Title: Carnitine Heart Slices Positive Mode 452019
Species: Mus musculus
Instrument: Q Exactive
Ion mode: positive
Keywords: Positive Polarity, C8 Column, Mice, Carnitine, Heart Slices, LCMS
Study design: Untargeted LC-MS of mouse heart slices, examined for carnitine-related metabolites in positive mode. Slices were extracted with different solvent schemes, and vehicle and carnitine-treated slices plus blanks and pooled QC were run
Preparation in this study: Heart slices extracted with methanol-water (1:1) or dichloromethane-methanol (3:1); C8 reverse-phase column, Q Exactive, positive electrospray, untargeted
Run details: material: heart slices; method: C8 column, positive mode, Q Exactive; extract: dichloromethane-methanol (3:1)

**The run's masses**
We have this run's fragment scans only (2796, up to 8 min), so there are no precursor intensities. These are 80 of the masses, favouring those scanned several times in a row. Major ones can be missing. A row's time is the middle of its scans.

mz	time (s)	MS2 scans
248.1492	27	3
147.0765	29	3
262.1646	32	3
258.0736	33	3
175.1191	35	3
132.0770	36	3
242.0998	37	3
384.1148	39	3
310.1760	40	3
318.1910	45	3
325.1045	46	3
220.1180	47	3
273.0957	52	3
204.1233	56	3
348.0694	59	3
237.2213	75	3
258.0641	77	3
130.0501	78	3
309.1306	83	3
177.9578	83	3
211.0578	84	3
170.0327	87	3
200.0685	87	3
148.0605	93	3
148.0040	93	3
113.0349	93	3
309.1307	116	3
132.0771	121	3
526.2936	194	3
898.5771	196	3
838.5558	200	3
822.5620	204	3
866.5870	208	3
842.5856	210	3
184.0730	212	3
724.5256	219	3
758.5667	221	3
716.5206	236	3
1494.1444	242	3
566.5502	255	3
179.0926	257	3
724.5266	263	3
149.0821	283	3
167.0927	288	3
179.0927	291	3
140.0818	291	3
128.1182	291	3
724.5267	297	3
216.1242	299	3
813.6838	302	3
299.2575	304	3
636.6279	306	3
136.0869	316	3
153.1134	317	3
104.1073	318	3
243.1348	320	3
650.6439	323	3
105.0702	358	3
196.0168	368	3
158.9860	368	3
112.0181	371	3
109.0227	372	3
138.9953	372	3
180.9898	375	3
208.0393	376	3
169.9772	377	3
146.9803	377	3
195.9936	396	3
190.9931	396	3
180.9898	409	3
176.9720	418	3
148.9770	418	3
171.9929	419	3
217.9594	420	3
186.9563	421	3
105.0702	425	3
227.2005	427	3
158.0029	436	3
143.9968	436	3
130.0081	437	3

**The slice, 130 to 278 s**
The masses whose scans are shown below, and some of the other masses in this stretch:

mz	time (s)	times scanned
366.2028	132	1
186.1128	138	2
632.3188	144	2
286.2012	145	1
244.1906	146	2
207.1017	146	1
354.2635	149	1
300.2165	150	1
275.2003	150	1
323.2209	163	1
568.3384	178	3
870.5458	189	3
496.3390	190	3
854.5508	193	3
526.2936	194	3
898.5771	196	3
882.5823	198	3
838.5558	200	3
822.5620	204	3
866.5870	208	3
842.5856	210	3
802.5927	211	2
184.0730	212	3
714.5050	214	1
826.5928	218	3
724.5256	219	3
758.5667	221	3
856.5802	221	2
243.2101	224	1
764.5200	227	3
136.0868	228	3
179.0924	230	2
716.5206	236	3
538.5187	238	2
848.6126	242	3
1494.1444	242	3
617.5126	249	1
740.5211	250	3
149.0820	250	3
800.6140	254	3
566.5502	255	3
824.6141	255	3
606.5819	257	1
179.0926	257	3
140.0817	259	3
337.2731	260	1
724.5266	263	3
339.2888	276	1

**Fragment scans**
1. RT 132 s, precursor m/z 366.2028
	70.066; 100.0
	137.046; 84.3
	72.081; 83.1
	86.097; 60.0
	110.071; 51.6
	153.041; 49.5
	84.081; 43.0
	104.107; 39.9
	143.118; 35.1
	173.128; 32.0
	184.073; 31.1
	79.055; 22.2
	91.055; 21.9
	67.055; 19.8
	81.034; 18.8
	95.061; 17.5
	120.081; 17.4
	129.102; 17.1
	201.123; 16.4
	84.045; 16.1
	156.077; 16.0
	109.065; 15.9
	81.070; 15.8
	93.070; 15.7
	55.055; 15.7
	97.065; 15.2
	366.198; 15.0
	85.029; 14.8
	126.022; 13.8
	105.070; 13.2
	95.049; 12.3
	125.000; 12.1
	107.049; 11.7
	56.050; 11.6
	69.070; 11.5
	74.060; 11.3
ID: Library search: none. No formula scored well. By mass alone: 156.077 C6H10N3O2+, 120.081 C8H10N+, 110.071 C5H8N3+, 109.065 C7H9O+, 107.049 C7H7O+, 105.070 C8H9+, 104.107 C5H14NO+, 97.065 C6H9O+, 95.061 C5H7N2+, 95.049 C6H7O+, 93.070 C7H9+, 91.055 C7H7+, 86.097 C5H12N+, 85.029 C4H5O2+, 84.081 C5H10N+, 84.045 C4H6NO+, 81.070 C6H9+, 81.034 C5H5O+, 79.055 C6H7+, 74.060 C3H8NO+, 72.081 C4H10N+, 70.066 C4H8N+, 69.070 C5H9+, 67.055 C5H7+, 56.050 C3H6N+, 55.055 C4H7+.

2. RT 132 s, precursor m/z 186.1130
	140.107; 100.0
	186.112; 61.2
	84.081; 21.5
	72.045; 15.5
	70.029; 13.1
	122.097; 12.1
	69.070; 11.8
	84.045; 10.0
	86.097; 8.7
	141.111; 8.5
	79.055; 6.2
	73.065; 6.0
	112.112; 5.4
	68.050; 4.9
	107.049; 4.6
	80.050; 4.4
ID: C9H16NO3+; most likely C9H15NO3 as [M+H]+. No structure assigned. Confidence 0.86.
Fragment ions: 68.050 C4H6N+; 69.070 C5H9+; 70.029 C3H4NO+; 72.045 C3H6NO+; 73.065 C4H9O+; 79.055 C6H7+; 80.050 C5H6N+; 84.045 C4H6NO+; 84.081 C5H10N+; 86.097 C5H12N+; 107.049 C7H7O+; 112.112 C7H14N+ (C2H2O3 lost); 122.097 C8H12N+ (CH2O2 + H2O lost); 140.107 C8H14NO+ (CH2O2 lost); 186.112 C9H16NO3+ precursor

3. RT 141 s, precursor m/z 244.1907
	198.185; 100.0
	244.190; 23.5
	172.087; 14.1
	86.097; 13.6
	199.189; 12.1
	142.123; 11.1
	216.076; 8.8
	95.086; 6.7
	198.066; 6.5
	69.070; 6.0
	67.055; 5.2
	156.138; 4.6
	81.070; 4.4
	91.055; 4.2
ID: C13H26NO3+; most likely C13H25NO3 as [M+H]+. No structure assigned. Confidence 0.98. Class: Carboxylic acids and derivatives.
Fragment ions: 67.055 C5H7+; 69.070 C5H9+; 81.070 C6H9+; 86.097 C5H12N+; 91.055 C7H7+; 95.086 C7H11+; 142.123 C8H16NO+; 156.138 C9H18NO+ (C4H8O2 lost); 198.185 C12H24NO+ (CH2O2 lost); 244.190 C13H26NO3+ precursor

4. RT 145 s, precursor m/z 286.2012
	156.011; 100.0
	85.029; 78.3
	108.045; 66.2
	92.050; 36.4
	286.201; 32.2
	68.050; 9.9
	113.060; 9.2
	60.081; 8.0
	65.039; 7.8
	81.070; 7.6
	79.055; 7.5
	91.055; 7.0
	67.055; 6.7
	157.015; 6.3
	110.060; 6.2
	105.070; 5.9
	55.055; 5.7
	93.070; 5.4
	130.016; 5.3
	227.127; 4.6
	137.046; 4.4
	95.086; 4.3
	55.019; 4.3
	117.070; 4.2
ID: CAR 8:1, C15H27NO4, [M+H]+; acylcarnitine by its class-specific fragments.
Fragment ions: 55.019 C3H3O+; 55.055 C4H7+; 60.081 C3H10N+; 65.039 C5H5+; 67.055 C5H7+; 68.050 C4H6N+; 79.055 C6H7+; 81.070 C6H9+; 85.029 C4H5O2+; 91.055 C7H7+; 92.050 C6H6N+; 93.070 C7H9+; 95.086 C7H11+; 105.070 C8H9+; 108.045 C6H6NO+; 110.060 C6H8NO+; 113.060 C6H9O2+; 117.070 C9H9+; 286.201 C15H28NO4+ precursor

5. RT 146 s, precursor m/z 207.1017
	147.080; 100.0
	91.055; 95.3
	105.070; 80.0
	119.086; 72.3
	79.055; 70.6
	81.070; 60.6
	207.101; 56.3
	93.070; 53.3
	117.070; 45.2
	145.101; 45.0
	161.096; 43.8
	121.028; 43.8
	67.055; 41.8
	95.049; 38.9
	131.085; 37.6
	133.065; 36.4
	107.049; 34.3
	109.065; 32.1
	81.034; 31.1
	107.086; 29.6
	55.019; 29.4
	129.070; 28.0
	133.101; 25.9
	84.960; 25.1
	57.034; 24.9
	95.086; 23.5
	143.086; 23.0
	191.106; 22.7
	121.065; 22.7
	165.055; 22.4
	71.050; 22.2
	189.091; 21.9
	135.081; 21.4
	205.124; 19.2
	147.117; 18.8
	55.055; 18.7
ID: The ion is C12H15O3+. Confidence 1.00.
Fragment ions: 55.019 C3H3O+; 55.055 C4H7+; 57.034 C3H5O+; 67.055 C5H7+; 71.050 C4H7O+; 79.055 C6H7+; 81.034 C5H5O+; 81.070 C6H9+; 91.055 C7H7+; 93.070 C7H9+; 95.049 C6H7O+; 95.086 C7H11+; 105.070 C8H9+; 107.049 C7H7O+; 107.086 C8H11+; 109.065 C7H9O+ (C5H6O2 lost); 117.070 C9H9+ (C3H6O3 lost); 119.086 C9H11+ (C3H4O3 lost); 121.028 C7H5O2+ (C5H10O lost); 121.065 C8H9O+ (C4H6O2 lost); 129.070 C10H9+ (C2H6O3 lost); 131.085 C10H11+ (C2H4O3 lost); 133.065 C9H9O+ (C3H6O2 lost); 133.101 C10H13+ (C2H2O3 lost); 135.081 C9H11O+ (C3H4O2 lost); 143.086 C11H11+ (CH2O2 + H2O lost); 145.101 C11H13+ (CH2O3 lost); 147.080 C10H11O+ (C2H4O2 lost); 161.096 C11H13O+ (CH2O2 lost); 165.055 C9H9O3+ (C3H6 lost); 189.091 C12H13O2+ (H2O lost); 207.101 C12H15O3+ precursor

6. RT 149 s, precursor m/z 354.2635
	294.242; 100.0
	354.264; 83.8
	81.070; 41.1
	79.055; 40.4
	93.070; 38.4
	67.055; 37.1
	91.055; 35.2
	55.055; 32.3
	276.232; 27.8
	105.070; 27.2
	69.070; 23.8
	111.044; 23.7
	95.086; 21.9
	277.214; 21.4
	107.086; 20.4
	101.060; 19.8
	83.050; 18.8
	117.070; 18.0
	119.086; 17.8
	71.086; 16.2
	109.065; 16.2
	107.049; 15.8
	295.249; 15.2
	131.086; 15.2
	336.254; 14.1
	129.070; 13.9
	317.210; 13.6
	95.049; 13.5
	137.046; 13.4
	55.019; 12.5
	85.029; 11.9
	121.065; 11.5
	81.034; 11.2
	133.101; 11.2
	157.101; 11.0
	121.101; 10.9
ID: The ion is C20H36NO4+. Confidence 1.00.
Fragment ions: 55.019 C3H3O+; 55.055 C4H7+; 67.055 C5H7+; 69.070 C5H9+; 71.086 C5H11+; 79.055 C6H7+; 81.034 C5H5O+; 81.070 C6H9+; 83.050 C5H7O+; 85.029 C4H5O2+; 91.055 C7H7+; 93.070 C7H9+; 95.049 C6H7O+; 95.086 C7H11+; 101.060 C5H9O2+; 105.070 C8H9+; 107.049 C7H7O+; 107.086 C8H11+; 109.065 C7H9O+; 111.044 C6H7O2+; 117.070 C9H9+; 119.086 C9H11+; 121.065 C8H9O+; 121.101 C9H13+; 129.070 C10H9+; 131.086 C10H11+; 133.101 C10H13+; 157.101 C12H13+; 276.232 C18H30NO+ (C2H6O3 lost); 336.254 C20H34NO3+ (H2O lost); 354.264 C20H36NO4+ precursor

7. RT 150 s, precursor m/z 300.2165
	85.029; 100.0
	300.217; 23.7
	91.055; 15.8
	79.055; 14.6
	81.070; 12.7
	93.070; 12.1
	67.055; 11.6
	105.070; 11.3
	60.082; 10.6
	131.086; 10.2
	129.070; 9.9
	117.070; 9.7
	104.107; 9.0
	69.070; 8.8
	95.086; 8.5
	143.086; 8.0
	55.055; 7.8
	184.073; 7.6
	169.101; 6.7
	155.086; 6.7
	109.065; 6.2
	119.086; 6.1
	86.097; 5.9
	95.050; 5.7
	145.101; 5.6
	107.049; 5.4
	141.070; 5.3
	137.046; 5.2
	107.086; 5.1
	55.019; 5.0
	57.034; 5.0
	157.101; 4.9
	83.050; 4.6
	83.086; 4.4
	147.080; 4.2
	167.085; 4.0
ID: The ion is C16H30NO4+. Confidence 0.99.
Fragment ions: 55.019 C3H3O+; 55.055 C4H7+; 57.034 C3H5O+; 60.082 C3H10N+; 67.055 C5H7+; 69.070 C5H9+; 79.055 C6H7+; 81.070 C6H9+; 83.050 C5H7O+; 83.086 C6H11+; 85.029 C4H5O2+; 86.097 C5H12N+; 91.055 C7H7+; 93.070 C7H9+; 95.050 C6H7O+; 95.086 C7H11+; 104.107 C5H14NO+; 105.070 C8H9+; 107.049 C7H7O+; 107.086 C8H11+; 109.065 C7H9O+; 117.070 C9H9+; 119.086 C9H11+; 129.070 C10H9+; 131.086 C10H11+; 141.070 C11H9+; 143.086 C11H11+; 145.101 C11H13+; 147.080 C10H11O+; 155.086 C12H11+; 157.101 C12H13+; 169.101 C13H13+; 300.217 C16H30NO4+ precursor

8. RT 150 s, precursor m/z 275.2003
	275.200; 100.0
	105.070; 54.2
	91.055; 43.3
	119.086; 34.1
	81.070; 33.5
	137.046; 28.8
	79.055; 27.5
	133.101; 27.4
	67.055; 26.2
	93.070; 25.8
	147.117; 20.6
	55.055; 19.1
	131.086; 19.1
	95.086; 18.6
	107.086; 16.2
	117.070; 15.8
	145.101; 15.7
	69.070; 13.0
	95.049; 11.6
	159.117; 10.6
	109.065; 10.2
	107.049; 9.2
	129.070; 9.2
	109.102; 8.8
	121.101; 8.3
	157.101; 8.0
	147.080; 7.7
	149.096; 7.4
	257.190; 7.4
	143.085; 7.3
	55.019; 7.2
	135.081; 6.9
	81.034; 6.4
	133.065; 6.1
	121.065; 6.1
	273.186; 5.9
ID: The ion is C18H27O2+. Confidence 1.00. Class: Fatty Acyls.
Fragment ions: 55.019 C3H3O+; 55.055 C4H7+; 67.055 C5H7+; 69.070 C5H9+; 79.055 C6H7+; 81.034 C5H5O+; 81.070 C6H9+; 91.055 C7H7+; 93.070 C7H9+; 95.049 C6H7O+; 95.086 C7H11+; 105.070 C8H9+; 107.049 C7H7O+; 107.086 C8H11+; 109.065 C7H9O+; 109.102 C8H13+; 117.070 C9H9+; 119.086 C9H11+; 121.065 C8H9O+; 121.101 C9H13+; 129.070 C10H9+; 131.086 C10H11+; 133.065 C9H9O+; 133.101 C10H13+; 135.081 C9H11O+; 143.085 C11H11+; 145.101 C11H13+; 147.080 C10H11O+; 147.117 C11H15+; 149.096 C10H13O+; 157.101 C12H13+; 159.117 C12H15+; 257.190 C18H25O+ (H2O lost); 275.200 C18H27O2+ precursor

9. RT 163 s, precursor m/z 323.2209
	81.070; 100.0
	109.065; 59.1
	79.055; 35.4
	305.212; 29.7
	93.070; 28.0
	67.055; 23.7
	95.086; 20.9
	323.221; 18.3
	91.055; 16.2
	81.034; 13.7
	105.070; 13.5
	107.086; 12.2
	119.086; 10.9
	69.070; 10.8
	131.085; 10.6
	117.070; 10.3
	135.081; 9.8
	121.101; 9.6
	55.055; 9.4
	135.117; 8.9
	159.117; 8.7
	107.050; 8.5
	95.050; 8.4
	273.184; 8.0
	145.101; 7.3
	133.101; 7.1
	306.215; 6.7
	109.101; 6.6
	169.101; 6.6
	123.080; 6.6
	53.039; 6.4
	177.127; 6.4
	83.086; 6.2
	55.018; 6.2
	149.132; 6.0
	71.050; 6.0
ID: The ion is C19H31O4+. Confidence 1.00.
Fragment ions: 53.039 C4H5+; 55.018 C3H3O+; 55.055 C4H7+; 67.055 C5H7+; 69.070 C5H9+; 71.050 C4H7O+; 79.055 C6H7+; 81.034 C5H5O+; 81.070 C6H9+; 83.086 C6H11+; 91.055 C7H7+; 93.070 C7H9+; 95.050 C6H7O+; 95.086 C7H11+; 105.070 C8H9+; 107.050 C7H7O+; 107.086 C8H11+; 109.065 C7H9O+; 109.101 C8H13+; 117.070 C9H9+; 119.086 C9H11+; 121.101 C9H13+; 123.080 C8H11O+; 131.085 C10H11+; 133.101 C10H13+; 135.081 C9H11O+; 135.117 C10H15+; 145.101 C11H13+; 149.132 C11H17+; 159.117 C12H15+; 169.101 C13H13+; 177.127 C12H17O+; 305.212 C19H29O3+ (H2O lost); 323.221 C19H31O4+ precursor

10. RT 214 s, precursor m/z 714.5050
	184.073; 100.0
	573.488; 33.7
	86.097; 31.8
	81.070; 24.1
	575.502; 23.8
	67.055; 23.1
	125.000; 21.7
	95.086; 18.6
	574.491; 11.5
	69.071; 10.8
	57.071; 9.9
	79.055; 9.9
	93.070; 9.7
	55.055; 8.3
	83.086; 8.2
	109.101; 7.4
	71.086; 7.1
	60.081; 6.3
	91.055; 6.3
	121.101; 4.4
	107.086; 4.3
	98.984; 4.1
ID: The ion is C39H73NO8P+. Confidence 1.00. Class: Glycerophospholipids.
Fragment ions: 55.055 C4H7+; 57.071 C4H9+; 60.081 C3H10N+; 67.055 C5H7+; 69.071 C5H9+; 71.086 C5H11+; 79.055 C6H7+; 81.070 C6H9+; 83.086 C6H11+; 86.097 C5H12N+; 91.055 C7H7+; 93.070 C7H9+; 95.086 C7H11+; 98.984 H4O4P+; 107.086 C8H11+; 109.101 C8H13+; 121.101 C9H13+; 125.000 C2H6O4P+; 573.488 C37H65O4+

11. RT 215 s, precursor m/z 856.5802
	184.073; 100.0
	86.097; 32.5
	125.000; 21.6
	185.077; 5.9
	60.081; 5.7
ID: phosphatidylcholine; PC 42:9; C50H82NO8P; [M+H]+.
Fragment ions: 60.081 C3H10N+; 86.097 C5H12N+; 125.000 C2H6O4P+

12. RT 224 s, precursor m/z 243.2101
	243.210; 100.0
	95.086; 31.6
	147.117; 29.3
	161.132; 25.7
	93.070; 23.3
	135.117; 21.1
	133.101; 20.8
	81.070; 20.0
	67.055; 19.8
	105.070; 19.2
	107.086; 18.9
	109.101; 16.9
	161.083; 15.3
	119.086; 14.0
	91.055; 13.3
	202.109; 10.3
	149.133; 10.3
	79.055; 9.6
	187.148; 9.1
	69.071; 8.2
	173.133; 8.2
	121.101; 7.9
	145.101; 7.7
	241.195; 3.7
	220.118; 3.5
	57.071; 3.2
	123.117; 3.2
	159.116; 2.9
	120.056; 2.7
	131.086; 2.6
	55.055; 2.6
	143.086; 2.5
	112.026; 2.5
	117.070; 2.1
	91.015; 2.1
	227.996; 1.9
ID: The ion is C18H27+. Confidence 1.00.
Fragment ions: 55.055 C4H7+; 57.071 C4H9+; 67.055 C5H7+; 69.071 C5H9+; 79.055 C6H7+; 81.070 C6H9+; 91.055 C7H7+; 93.070 C7H9+; 95.086 C7H11+; 105.070 C8H9+; 107.086 C8H11+; 109.101 C8H13+; 117.070 C9H9+; 119.086 C9H11+; 121.101 C9H13+; 123.117 C9H15+; 131.086 C10H11+; 133.101 C10H13+; 135.117 C10H15+; 143.086 C11H11+; 145.101 C11H13+ (C7H14 lost); 147.117 C11H15+ (C7H12 lost); 149.133 C11H17+ (C7H10 lost); 159.116 C12H15+ (C6H12 lost); 161.132 C12H17+ (C6H10 lost); 173.133 C13H17+ (C5H10 lost); 187.148 C14H19+ (C4H8 lost); 243.210 C18H27+ precursor

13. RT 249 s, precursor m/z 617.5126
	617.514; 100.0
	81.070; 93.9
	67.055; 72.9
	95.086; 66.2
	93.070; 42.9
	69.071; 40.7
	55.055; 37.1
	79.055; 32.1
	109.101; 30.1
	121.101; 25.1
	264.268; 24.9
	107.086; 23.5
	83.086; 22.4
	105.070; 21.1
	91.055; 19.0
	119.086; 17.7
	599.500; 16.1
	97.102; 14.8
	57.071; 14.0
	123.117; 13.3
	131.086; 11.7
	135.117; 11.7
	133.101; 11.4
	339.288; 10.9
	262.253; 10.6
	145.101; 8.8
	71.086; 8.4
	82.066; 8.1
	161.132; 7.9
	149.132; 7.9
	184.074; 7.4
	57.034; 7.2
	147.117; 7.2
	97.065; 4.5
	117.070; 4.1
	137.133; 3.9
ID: Best ion formula, uncertain: C39H69O5+. Confidence 0.70.
Fragment ions: 55.055 C4H7+; 57.034 C3H5O+; 57.071 C4H9+; 67.055 C5H7+; 69.071 C5H9+; 71.086 C5H11+; 79.055 C6H7+; 81.070 C6H9+; 83.086 C6H11+; 91.055 C7H7+; 93.070 C7H9+; 95.086 C7H11+; 97.065 C6H9O+; 97.102 C7H13+; 105.070 C8H9+; 107.086 C8H11+; 109.101 C8H13+; 117.070 C9H9+; 119.086 C9H11+; 121.101 C9H13+; 123.117 C9H15+; 131.086 C10H11+; 133.101 C10H13+; 135.117 C10H15+; 137.133 C10H17+; 145.101 C11H13+; 147.117 C11H15+; 149.132 C11H17+; 161.132 C12H17+; 617.514 C39H69O5+ precursor

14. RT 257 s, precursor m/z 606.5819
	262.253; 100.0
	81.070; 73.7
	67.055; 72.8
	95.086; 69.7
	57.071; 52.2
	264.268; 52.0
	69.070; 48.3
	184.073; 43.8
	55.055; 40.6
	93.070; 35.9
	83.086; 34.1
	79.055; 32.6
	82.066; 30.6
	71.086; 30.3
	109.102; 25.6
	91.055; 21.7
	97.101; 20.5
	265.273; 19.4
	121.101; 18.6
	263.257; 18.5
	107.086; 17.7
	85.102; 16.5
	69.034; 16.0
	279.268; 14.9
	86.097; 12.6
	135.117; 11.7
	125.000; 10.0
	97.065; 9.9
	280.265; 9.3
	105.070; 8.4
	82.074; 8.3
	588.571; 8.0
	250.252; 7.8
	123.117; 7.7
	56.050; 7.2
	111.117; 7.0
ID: Formula C39H75NO3 ([M+H]+), rings plus double bonds: 3. No structure assigned.
Fragment ions: 55.055 C4H7+; 56.050 C3H6N+; 57.071 C4H9+; 67.055 C5H7+; 69.034 C4H5O+; 69.070 C5H9+; 71.086 C5H11+; 79.055 C6H7+; 81.070 C6H9+; 82.066 C5H8N+; 83.086 C6H11+; 85.102 C6H13+; 86.097 C5H12N+; 91.055 C7H7+; 93.070 C7H9+; 95.086 C7H11+; 97.065 C6H9O+; 97.101 C7H13+; 105.070 C8H9+; 107.086 C8H11+; 109.102 C8H13+; 111.117 C8H15+; 121.101 C9H13+; 123.117 C9H15+; 135.117 C10H15+; 262.253 C18H32N+; 264.268 C18H34N+; 279.268 C19H35O+; 280.265 C18H34NO+; 588.571 C39H74NO2+ (H2O lost)

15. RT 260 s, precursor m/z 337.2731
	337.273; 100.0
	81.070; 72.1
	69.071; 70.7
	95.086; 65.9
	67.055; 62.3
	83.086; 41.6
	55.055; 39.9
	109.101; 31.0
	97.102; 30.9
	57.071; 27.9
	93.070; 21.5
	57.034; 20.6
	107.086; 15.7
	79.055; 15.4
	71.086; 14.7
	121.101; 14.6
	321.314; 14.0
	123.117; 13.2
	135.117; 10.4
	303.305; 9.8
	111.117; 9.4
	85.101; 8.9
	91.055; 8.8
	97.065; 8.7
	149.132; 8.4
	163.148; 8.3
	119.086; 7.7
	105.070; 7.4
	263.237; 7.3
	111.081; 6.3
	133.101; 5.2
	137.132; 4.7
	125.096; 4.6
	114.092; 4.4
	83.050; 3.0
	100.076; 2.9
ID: [M+H-H2O]+ of MG 18:2, C21H38O4. Confidence 0.91.
Fragment ions: 55.055 C4H7+; 57.034 C3H5O+; 57.071 C4H9+; 67.055 C5H7+; 69.071 C5H9+; 71.086 C5H11+; 79.055 C6H7+; 81.070 C6H9+; 83.050 C5H7O+; 83.086 C6H11+; 85.101 C6H13+; 91.055 C7H7+; 93.070 C7H9+; 95.086 C7H11+; 97.065 C6H9O+; 97.102 C7H13+; 105.070 C8H9+; 107.086 C8H11+; 109.101 C8H13+; 111.081 C7H11O+; 111.117 C8H15+; 119.086 C9H11+; 121.101 C9H13+; 123.117 C9H15+; 125.096 C8H13O+; 133.101 C10H13+; 135.117 C10H15+; 137.132 C10H17+; 149.132 C11H17+; 163.148 C12H19+; 263.237 C18H31O+ (C3H6O2 lost); 337.273 C21H37O3+ precursor

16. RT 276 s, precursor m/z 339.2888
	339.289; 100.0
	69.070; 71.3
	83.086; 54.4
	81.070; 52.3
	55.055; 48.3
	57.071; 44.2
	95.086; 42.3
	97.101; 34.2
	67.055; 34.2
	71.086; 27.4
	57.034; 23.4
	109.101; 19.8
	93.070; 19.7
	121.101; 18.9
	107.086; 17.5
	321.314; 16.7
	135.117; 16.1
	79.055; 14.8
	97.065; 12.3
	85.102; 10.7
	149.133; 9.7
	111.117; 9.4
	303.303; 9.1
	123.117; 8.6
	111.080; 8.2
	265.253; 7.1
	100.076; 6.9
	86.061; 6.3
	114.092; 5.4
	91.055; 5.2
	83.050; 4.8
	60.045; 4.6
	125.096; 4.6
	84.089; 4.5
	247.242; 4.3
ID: C21H39O3+; most likely C21H40O4 as [M+H-H2O]+. No structure assigned. Confidence 0.97. Class: Glycerolipids.
Fragment ions: 55.055 C4H7+; 57.034 C3H5O+; 57.071 C4H9+; 67.055 C5H7+; 69.070 C5H9+; 71.086 C5H11+; 79.055 C6H7+; 81.070 C6H9+; 83.050 C5H7O+; 83.086 C6H11+; 85.102 C6H13+; 91.055 C7H7+; 93.070 C7H9+; 95.086 C7H11+; 97.065 C6H9O+; 97.101 C7H13+; 107.086 C8H11+; 109.101 C8H13+; 111.080 C7H11O+; 111.117 C8H15+; 121.101 C9H13+; 123.117 C9H15+; 125.096 C8H13O+; 135.117 C10H15+; 149.133 C11H17+; 265.253 C18H33O+ (C3H6O2 lost); 339.289 C21H39O3+ precursor

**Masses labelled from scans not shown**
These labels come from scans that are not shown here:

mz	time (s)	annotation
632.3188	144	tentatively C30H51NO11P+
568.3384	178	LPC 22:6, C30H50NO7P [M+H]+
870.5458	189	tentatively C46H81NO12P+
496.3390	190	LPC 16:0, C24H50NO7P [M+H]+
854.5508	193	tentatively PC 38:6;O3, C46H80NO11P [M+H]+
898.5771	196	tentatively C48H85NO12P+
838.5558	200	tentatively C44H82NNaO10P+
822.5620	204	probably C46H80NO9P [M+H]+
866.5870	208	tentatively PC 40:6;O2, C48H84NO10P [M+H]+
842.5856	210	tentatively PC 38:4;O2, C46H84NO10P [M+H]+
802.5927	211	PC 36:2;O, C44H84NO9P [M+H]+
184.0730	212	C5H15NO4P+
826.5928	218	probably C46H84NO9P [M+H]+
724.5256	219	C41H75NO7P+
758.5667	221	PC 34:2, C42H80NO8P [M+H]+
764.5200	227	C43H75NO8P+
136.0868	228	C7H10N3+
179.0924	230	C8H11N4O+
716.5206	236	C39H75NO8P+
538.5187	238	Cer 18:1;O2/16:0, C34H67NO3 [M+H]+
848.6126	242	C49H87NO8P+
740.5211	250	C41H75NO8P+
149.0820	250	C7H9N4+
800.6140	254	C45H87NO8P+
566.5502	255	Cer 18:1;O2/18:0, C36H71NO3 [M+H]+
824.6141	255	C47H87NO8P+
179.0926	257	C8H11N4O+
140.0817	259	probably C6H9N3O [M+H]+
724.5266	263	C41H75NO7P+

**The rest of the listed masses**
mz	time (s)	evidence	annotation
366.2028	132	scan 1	unknown
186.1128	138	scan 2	probably C9H15NO3 [M+H]+
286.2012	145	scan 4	CAR 8:1, C15H27NO4 [M+H]+
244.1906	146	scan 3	probably C13H25NO3 [M+H]+
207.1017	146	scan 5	C12H15O3+
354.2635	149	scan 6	C20H36NO4+
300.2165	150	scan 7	C16H30NO4+
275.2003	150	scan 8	C18H27O2+
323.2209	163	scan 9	C19H31O4+
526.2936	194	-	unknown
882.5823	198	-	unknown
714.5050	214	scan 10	C39H73NO8P+
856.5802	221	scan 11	PC 42:9, C50H82NO8P [M+H]+
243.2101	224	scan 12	C18H27+
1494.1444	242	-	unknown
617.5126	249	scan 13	tentatively C39H69O5+
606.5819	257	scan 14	probably C39H75NO3 [M+H]+
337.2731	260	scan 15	MG 18:2, C21H38O4 [M+H-H2O]+
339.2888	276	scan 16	probably C21H40O4 [M+H-H2O]+